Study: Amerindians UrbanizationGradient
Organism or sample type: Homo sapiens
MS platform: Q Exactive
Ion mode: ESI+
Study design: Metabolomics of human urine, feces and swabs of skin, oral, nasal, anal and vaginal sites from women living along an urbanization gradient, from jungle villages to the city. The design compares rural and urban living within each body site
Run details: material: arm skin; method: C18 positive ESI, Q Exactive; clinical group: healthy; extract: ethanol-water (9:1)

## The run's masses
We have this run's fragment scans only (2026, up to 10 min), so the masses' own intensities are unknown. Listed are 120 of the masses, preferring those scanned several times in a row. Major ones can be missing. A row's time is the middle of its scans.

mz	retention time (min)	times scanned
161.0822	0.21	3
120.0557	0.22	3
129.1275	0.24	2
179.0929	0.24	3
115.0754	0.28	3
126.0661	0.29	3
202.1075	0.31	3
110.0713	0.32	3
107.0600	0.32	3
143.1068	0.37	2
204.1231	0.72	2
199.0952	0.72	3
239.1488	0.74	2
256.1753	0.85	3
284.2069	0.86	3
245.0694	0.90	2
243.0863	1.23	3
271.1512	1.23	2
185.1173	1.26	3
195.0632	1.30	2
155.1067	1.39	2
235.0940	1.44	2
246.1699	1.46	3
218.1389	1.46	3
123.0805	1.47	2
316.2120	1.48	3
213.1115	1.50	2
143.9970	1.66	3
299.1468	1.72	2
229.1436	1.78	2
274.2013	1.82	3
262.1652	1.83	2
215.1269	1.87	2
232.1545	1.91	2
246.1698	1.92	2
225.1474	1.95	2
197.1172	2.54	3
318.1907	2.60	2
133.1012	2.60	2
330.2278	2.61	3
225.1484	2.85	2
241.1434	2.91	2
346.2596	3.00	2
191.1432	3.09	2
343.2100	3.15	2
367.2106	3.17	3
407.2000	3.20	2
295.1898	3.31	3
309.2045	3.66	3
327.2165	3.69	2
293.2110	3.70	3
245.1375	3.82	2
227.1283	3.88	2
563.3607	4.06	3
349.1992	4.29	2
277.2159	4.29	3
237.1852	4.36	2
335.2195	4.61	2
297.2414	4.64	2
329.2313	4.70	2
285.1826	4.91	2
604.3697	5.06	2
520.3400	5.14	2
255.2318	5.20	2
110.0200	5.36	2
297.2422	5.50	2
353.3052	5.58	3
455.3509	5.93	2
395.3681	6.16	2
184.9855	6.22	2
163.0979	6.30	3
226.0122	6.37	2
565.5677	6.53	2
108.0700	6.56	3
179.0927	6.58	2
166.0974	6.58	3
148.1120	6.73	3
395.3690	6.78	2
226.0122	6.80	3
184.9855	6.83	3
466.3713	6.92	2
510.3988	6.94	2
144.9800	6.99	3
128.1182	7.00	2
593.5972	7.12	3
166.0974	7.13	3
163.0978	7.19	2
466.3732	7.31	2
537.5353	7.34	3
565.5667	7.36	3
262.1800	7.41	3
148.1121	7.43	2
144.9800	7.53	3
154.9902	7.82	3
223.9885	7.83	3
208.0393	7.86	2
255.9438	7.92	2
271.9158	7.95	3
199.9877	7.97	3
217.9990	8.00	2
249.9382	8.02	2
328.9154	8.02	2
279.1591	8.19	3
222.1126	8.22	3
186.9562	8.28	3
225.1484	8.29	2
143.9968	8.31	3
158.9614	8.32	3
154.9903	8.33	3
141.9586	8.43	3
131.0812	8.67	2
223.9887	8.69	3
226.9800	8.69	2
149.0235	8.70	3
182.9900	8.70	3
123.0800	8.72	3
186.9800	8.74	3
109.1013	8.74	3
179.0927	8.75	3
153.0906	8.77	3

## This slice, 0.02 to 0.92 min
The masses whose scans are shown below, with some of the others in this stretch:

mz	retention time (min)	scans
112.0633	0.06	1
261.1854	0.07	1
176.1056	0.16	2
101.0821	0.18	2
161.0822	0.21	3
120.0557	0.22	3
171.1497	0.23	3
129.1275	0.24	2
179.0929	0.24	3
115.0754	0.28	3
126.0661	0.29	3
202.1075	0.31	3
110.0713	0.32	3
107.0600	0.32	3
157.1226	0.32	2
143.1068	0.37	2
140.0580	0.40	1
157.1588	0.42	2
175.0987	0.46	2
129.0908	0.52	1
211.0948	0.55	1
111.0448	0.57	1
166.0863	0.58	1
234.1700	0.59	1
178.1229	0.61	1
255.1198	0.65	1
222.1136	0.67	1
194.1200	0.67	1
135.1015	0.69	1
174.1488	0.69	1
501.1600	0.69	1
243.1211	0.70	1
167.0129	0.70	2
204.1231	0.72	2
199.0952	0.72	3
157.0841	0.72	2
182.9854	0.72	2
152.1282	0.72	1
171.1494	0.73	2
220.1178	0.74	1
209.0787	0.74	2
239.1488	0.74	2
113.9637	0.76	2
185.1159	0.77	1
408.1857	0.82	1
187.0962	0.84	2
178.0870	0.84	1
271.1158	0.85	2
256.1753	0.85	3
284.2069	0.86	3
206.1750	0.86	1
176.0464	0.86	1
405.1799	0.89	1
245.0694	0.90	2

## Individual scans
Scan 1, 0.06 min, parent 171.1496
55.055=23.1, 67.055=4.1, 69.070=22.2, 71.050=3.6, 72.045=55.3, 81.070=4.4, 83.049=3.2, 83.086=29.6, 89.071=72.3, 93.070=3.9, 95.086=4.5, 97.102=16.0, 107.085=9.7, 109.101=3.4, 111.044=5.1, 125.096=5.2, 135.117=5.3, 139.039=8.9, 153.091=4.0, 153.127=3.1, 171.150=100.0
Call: Ion C9H19N2O+, likely [M+H]+ of C9H18N2O; structure open.
Ranked candidates for C9H18N2O [M+H]+:
3-Cyclohexyl-1,1-dimethylurea, CN(C)C(=O)NC1CCCCC1 (0.31)
other (0.69)
Fragment ions:
55.055 = C4H7+
67.055 = C5H7+
69.070 = C5H9+
71.050 = C4H7O+
72.045 = C3H6NO+ loss of C6H13N
81.070 = C6H9+ loss of C3H10N2O
83.049 = C5H7O+ loss of C4H12N2
83.086 = C6H11+ loss of C3H8N2O
89.071 = C3H9N2O+ loss of C6H10
93.070 = C7H9+
95.086 = C7H11+ loss of C2H8N2O
97.102 = C7H13+ loss of C2H6N2O
107.085 = C8H11+
109.101 = C8H13+ loss of CH6N2O
171.150 = precursor

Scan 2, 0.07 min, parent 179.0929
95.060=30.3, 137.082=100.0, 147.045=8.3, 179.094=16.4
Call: Ion C8H11N4O+, likely [M+H]+ of C8H10N4O; structure open.
Fragment ions:
95.060 = C5H7N2+ loss of C3H4N2O
137.082 = C6H9N4+ loss of C2H2O
179.094 = precursor

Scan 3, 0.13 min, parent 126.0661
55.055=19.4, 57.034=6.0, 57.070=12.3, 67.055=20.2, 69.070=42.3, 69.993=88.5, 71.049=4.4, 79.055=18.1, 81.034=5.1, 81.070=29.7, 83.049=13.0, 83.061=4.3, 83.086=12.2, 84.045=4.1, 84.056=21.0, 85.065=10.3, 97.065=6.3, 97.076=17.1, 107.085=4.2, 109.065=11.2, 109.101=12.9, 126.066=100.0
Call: Composition C5H8N3O+; not identified further. This scan alone may not settle the call.

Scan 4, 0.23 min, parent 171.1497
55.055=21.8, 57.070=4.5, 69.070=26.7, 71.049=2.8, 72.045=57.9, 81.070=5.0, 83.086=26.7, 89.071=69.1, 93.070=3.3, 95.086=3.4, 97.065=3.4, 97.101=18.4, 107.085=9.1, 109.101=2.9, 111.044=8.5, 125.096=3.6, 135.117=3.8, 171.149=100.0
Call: [M+H]+ of C9H18N2O; best candidate, uncertain: 3-Cyclohexyl-1,1-dimethylurea, CN(C)C(=O)NC1CCCCC1.
Ranked candidates for C9H18N2O [M+H]+:
3-Cyclohexyl-1,1-dimethylurea, CN(C)C(=O)NC1CCCCC1 (0.60)
other (0.40)
Fragment ions:
55.055 = C4H7+
57.070 = C4H9+
69.070 = C5H9+
71.049 = C4H7O+
72.045 = C3H6NO+ loss of C6H13N
81.070 = C6H9+ loss of C3H10N2O
83.086 = C6H11+ loss of C3H8N2O
89.071 = C3H9N2O+ loss of C6H10
93.070 = C7H9+
95.086 = C7H11+ loss of C2H8N2O
97.065 = C6H9O+ loss of C3H10N2
97.101 = C7H13+ loss of C2H6N2O
107.085 = C8H11+
109.101 = C8H13+ loss of CH6N2O
171.149 = precursor

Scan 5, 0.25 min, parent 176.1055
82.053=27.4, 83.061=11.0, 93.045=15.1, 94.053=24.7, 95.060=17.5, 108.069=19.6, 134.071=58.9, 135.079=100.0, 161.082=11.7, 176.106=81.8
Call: Ion formula probably C9H15NNaO+. Another ion of the same compound would help confirm this.
Fragment ions:
135.079 = C7H12NaO+ loss of C2H3N
176.106 = precursor

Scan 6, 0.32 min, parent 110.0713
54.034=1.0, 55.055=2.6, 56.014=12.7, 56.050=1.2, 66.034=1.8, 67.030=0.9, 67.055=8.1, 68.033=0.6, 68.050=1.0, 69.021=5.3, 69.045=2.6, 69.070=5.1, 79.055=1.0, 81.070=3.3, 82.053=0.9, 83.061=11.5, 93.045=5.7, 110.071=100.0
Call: Ion C5H8N3+, likely [M+H]+ of C5H7N3; structure open.

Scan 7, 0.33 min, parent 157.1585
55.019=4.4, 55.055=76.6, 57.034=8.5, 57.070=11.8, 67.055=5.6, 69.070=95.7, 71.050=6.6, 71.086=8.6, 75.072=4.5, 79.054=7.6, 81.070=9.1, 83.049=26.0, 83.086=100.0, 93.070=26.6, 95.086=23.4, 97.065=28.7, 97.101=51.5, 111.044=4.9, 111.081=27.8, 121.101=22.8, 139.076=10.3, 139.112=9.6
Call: Ion C10H21O+, likely [M+H]+ of C10H20O; structure open.
Fragment ions:
55.055 = C4H7+
57.034 = C3H5O+
57.070 = C4H9+
67.055 = C5H7+
69.070 = C5H9+ loss of C5H12O
71.050 = C4H7O+ loss of C6H14
71.086 = C5H11+ loss of C5H10O
81.070 = C6H9+
83.086 = C6H11+ loss of C4H10O
95.086 = C7H11+
97.101 = C7H13+ loss of C3H8O

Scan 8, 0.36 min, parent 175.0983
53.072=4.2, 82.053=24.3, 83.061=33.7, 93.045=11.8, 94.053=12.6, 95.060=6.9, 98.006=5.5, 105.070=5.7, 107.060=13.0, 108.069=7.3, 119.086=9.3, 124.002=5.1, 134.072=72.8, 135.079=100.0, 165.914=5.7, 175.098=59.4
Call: Ion formula probably C9H11N4+.
Fragment ions:
83.061 = C4H7N2+ loss of C5H4N2
93.045 = C5H5N2+ loss of C4H6N2
94.053 = C5H6N2+•
95.060 = C5H7N2+ loss of C4H4N2
107.060 = C6H7N2+ loss of C3H4N2
134.072 = C7H8N3+ loss of C2H3N
135.079 = C7H9N3+•
175.098 = precursor

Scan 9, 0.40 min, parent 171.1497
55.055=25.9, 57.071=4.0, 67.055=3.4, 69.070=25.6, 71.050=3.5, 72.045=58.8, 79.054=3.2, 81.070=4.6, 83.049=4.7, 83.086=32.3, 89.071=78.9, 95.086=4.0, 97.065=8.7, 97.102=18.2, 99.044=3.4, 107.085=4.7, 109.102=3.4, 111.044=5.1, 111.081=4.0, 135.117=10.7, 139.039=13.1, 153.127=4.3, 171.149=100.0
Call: Ion C9H19N2O+, likely [M+H]+ of C9H18N2O; structure open.
Ranked candidates for C9H18N2O [M+H]+:
3-Cyclohexyl-1,1-dimethylurea, CN(C)C(=O)NC1CCCCC1 (0.30)
other (0.70)
Fragment ions:
55.055 = C4H7+
57.071 = C4H9+
67.055 = C5H7+
69.070 = C5H9+
71.050 = C4H7O+
72.045 = C3H6NO+ loss of C6H13N
79.054 = C6H7+
81.070 = C6H9+ loss of C3H10N2O
83.049 = C5H7O+ loss of C4H12N2
83.086 = C6H11+ loss of C3H8N2O
89.071 = C3H9N2O+ loss of C6H10
95.086 = C7H11+ loss of C2H8N2O
97.065 = C6H9O+ loss of C3H10N2
97.102 = C7H13+ loss of C2H6N2O
107.085 = C8H11+
109.102 = C8H13+ loss of CH6N2O
111.081 = C7H11O+ loss of C2H8N2
171.149 = precursor

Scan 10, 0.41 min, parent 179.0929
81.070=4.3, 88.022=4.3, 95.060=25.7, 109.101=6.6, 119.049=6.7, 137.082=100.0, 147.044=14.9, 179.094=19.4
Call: Ion C8H11N4O+, likely [M+H]+ of C8H10N4O; structure open. This scan alone may not settle the call.
Fragment ions:
81.070 = C6H9+ loss of C2H2N4O
95.060 = C5H7N2+ loss of C3H4N2O
137.082 = C6H9N4+ loss of C2H2O
179.094 = precursor

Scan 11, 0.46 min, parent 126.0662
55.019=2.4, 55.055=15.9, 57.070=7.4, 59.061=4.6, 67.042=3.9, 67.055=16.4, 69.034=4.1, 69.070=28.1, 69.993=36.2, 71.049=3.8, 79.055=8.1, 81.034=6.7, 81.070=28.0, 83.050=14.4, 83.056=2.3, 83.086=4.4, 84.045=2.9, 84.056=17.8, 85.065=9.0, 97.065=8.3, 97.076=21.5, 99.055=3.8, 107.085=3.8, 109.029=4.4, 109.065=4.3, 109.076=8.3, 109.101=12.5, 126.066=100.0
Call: Composition C5H8N3O+; not identified further. This scan alone may not settle the call.

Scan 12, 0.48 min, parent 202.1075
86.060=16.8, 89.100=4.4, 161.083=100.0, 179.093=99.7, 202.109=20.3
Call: Composition C10H12N5+; not identified further.

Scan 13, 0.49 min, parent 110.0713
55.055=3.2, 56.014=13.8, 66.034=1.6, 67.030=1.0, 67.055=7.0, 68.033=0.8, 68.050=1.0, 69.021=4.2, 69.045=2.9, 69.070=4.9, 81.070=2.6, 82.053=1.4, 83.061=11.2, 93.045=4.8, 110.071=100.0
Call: Ion C5H8N3+, likely [M+H]+ of C5H7N3; structure open.

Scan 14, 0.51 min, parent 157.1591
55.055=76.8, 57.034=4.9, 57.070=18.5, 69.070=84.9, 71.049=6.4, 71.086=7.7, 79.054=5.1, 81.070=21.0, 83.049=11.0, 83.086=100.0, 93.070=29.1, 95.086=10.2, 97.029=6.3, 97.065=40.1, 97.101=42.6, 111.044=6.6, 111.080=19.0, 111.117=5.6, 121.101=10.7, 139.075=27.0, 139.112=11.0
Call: Ion C10H21O+, likely [M+H]+ of C10H20O; structure open.
Fragment ions:
55.055 = C4H7+
57.034 = C3H5O+
57.070 = C4H9+
69.070 = C5H9+ loss of C5H12O
71.049 = C4H7O+ loss of C6H14
71.086 = C5H11+ loss of C5H10O
81.070 = C6H9+
83.086 = C6H11+ loss of C4H10O
95.086 = C7H11+
97.101 = C7H13+ loss of C3H8O
111.117 = C8H15+ loss of C2H6O

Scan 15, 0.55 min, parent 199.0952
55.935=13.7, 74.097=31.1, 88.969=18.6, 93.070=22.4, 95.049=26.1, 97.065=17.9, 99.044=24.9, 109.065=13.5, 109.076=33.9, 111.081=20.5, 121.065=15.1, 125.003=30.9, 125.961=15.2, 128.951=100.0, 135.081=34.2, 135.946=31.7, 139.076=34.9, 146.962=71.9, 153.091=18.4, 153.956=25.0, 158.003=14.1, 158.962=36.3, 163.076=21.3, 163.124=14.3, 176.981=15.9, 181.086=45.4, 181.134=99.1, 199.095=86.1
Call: Losses from the precursor: H2O to 181.086, CH2O2 to 153.091. Low-mass fragments fit 109.076 C6H9N2+, 93.070 C7H9+. No confident formula. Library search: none.

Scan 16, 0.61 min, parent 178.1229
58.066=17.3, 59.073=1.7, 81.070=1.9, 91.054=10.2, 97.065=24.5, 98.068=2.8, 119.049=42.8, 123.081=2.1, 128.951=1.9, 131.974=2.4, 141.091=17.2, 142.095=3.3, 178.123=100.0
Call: [M]+ of C11H16NO; a weak lead is trimethyl(phenacyl)azanium, C[N+](C)(C)CC(=O)c1ccccc1 or something close to it.
Ranked candidates for C11H16NO [M]+:
trimethyl(phenacyl)azanium, C[N+](C)(C)CC(=O)c1ccccc1 (0.40)
other (0.60)
Fragment ions:
58.066 = C3H8N+
81.070 = C6H9+ loss of C5H7NO
91.054 = C7H7+ loss of C4H9NO
97.065 = C6H9O+ loss of C5H7N
119.049 = C8H7O+ loss of C3H9N
178.123 = precursor

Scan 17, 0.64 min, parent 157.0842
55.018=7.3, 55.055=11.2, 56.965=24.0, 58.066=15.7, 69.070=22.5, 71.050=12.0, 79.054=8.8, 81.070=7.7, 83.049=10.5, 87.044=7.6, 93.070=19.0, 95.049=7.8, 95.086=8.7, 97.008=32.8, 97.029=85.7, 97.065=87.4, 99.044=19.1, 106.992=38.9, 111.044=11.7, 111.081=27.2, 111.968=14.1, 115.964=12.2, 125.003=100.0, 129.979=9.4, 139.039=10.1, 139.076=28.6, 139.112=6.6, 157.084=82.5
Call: Ion formula probably C6H14NaO3+. Some main peaks are unassigned, so the spectrum may be mixed.

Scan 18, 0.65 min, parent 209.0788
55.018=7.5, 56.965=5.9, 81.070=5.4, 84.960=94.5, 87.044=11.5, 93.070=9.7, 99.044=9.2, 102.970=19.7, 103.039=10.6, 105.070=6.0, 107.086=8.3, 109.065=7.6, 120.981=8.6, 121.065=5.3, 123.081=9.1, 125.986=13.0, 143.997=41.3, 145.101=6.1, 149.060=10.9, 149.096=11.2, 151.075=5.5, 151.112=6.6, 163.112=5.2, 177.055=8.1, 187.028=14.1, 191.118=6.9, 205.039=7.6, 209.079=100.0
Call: Composition C9H14NaO4+; not identified further. Another ion of the same compound would help confirm this. Some main peaks are unassigned, so the spectrum may be mixed.

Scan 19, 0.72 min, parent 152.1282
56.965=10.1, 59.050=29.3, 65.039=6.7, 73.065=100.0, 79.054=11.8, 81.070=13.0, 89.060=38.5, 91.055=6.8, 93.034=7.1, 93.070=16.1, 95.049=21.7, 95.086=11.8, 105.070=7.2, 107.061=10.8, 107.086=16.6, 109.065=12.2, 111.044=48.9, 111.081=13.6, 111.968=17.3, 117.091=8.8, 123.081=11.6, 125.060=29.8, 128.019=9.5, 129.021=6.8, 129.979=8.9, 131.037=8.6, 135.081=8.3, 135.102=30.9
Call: [M+NH4]+ of C6H14O3; best candidate, uncertain: 2-(2-Ethoxyethoxy)ethanol, CCOCCOCCO.

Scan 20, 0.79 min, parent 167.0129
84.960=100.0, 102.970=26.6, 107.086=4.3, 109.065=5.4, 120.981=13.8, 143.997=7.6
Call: Likely inorganic or metal-containing ion.

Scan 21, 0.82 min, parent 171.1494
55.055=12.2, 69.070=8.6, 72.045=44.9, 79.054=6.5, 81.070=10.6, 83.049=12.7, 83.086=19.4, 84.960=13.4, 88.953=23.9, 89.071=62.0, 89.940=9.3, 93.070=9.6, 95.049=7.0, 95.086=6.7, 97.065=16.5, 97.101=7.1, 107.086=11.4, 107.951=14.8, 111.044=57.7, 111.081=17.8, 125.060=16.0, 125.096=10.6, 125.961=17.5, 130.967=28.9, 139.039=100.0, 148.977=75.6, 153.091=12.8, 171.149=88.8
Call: Composition C9H19N2O+; not identified further. Some main peaks are unassigned, so the spectrum may be mixed.

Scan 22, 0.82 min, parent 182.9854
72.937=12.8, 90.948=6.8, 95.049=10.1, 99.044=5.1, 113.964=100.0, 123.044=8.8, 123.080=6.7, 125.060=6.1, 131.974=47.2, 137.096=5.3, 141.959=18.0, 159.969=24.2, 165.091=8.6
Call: Reads as iron adduct ion (FeC5H7N2O2+). This scan alone may not settle the call.

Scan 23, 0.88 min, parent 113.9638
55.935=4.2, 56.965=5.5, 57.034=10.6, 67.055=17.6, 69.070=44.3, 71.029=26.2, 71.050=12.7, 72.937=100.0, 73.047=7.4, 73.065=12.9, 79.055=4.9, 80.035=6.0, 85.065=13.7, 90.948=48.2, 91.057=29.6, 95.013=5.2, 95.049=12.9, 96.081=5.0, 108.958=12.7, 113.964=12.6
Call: Reads as iron adduct ion (FeC2H4NO+). This scan alone may not settle the call.

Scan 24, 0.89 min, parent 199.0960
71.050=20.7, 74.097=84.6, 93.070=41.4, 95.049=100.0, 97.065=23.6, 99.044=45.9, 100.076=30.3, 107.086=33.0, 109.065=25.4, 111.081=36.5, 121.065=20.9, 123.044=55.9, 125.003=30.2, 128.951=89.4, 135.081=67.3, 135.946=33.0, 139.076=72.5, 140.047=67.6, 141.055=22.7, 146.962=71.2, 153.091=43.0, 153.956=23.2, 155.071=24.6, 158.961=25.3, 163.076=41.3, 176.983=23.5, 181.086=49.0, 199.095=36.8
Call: Ion C10H15O4+, likely [M+H]+ of C10H14O4; structure open. This scan alone may not settle the call.
Fragment ions:
71.050 = C4H7O+
93.070 = C7H9+
95.049 = C6H7O+
97.065 = C6H9O+
99.044 = C5H7O2+
107.086 = C8H11+ loss of C2H4O4
109.065 = C7H9O+ loss of C3H6O3
111.081 = C7H11O+ loss of C3H4O3
121.065 = C8H9O+ loss of C2H6O3
123.044 = C7H7O2+ loss of C3H8O2
135.081 = C9H11O+ loss of CH2O2 + H2O
139.076 = C8H11O2+ loss of C2H4O2
140.047 = C7H8O3+•
141.055 = C7H9O3+ loss of C3H6O
153.091 = C9H13O2+ loss of CH2O2
155.071 = C8H11O3+ loss of C2H4O
163.076 = C10H11O2+ loss of 2 H2O
181.086 = C10H13O3+ loss of H2O
199.095 = precursor

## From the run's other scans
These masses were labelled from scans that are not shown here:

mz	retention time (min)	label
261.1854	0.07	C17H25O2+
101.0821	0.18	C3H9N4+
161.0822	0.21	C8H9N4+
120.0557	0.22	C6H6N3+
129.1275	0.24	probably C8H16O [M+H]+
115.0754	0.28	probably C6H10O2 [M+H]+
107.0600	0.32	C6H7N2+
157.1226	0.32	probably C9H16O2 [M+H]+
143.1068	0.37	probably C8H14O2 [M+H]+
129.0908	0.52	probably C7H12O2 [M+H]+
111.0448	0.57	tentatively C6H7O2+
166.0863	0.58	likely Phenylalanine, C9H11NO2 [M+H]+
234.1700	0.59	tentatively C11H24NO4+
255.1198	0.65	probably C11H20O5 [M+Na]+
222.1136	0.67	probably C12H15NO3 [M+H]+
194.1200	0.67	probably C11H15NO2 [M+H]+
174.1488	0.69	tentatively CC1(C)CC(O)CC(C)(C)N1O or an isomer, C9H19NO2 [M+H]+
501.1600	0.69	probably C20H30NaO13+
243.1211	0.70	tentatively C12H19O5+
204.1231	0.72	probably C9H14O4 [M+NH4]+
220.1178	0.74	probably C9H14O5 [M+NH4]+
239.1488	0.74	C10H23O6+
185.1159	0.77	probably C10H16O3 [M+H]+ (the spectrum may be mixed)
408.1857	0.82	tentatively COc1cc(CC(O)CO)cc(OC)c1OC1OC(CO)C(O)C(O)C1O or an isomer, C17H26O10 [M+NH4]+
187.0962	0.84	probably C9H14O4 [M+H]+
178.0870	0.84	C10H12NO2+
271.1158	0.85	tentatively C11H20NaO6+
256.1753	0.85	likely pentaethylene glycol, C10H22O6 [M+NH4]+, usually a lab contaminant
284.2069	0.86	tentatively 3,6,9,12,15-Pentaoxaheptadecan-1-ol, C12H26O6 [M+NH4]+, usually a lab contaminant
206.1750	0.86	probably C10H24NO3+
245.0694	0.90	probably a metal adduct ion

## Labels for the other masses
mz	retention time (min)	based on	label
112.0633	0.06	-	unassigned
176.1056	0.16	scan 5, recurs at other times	tentatively C9H15NNaO+ (perhaps background, or a peak's tail)
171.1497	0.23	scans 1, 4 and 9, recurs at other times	tentatively 3-Cyclohexyl-1,1-dimethylurea, C9H18N2O [M+H]+ (perhaps background, or a peak's tail)
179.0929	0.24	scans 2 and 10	probably C8H10N4O [M+H]+
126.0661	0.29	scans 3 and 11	probably C5H8N3O+
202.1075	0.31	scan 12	probably C10H12N5+
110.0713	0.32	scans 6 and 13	probably C5H7N3 [M+H]+
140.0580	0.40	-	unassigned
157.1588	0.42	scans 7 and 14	probably C10H20O [M+H]+
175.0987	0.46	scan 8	tentatively C9H11N4+
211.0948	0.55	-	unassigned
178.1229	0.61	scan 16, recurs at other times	tentatively trimethyl(phenacyl)azanium or an isomer, C11H16NO [M]+ (perhaps background, or a peak's tail)
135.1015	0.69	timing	probably [M+H]+ of the molecule that gives 152.1282 (tentatively 2-(2-Ethoxyethoxy)ethanol), usually a lab contaminant
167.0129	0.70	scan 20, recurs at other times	probably an inorganic or metal-containing ion (perhaps background, or a peak's tail)
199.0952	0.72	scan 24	probably C10H14O4 [M+H]+
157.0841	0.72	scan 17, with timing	probably [M+Na]+ of the molecule that gives 152.1282 (tentatively 2-(2-Ethoxyethoxy)ethanol), usually a lab contaminant
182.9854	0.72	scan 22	probably an iron adduct ion
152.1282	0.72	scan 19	tentatively 2-(2-Ethoxyethoxy)ethanol, C6H14O3 [M+NH4]+, usually a lab contaminant
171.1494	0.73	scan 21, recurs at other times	probably C9H19N2O+ (the spectrum may be mixed) (perhaps background, or a peak's tail)
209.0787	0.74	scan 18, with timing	probably [M+Na]+ of the molecule that gives 204.1231 (C9H14O4)
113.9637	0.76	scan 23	probably an iron adduct ion
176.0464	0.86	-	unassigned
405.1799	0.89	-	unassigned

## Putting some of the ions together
- At 0.72 min, 2 masses probably come from one molecule, C9H14O4: 204.1231 [M+NH4]+ and 209.0787 [M+Na]+.
- At 0.72 min, 3 masses probably come from one molecule, tentatively 2-(2-Ethoxyethoxy)ethanol (C6H14O3), usually a lab contaminant: 152.1282 [M+NH4]+, 135.1015 [M+H]+ and 157.0841 [M+Na]+.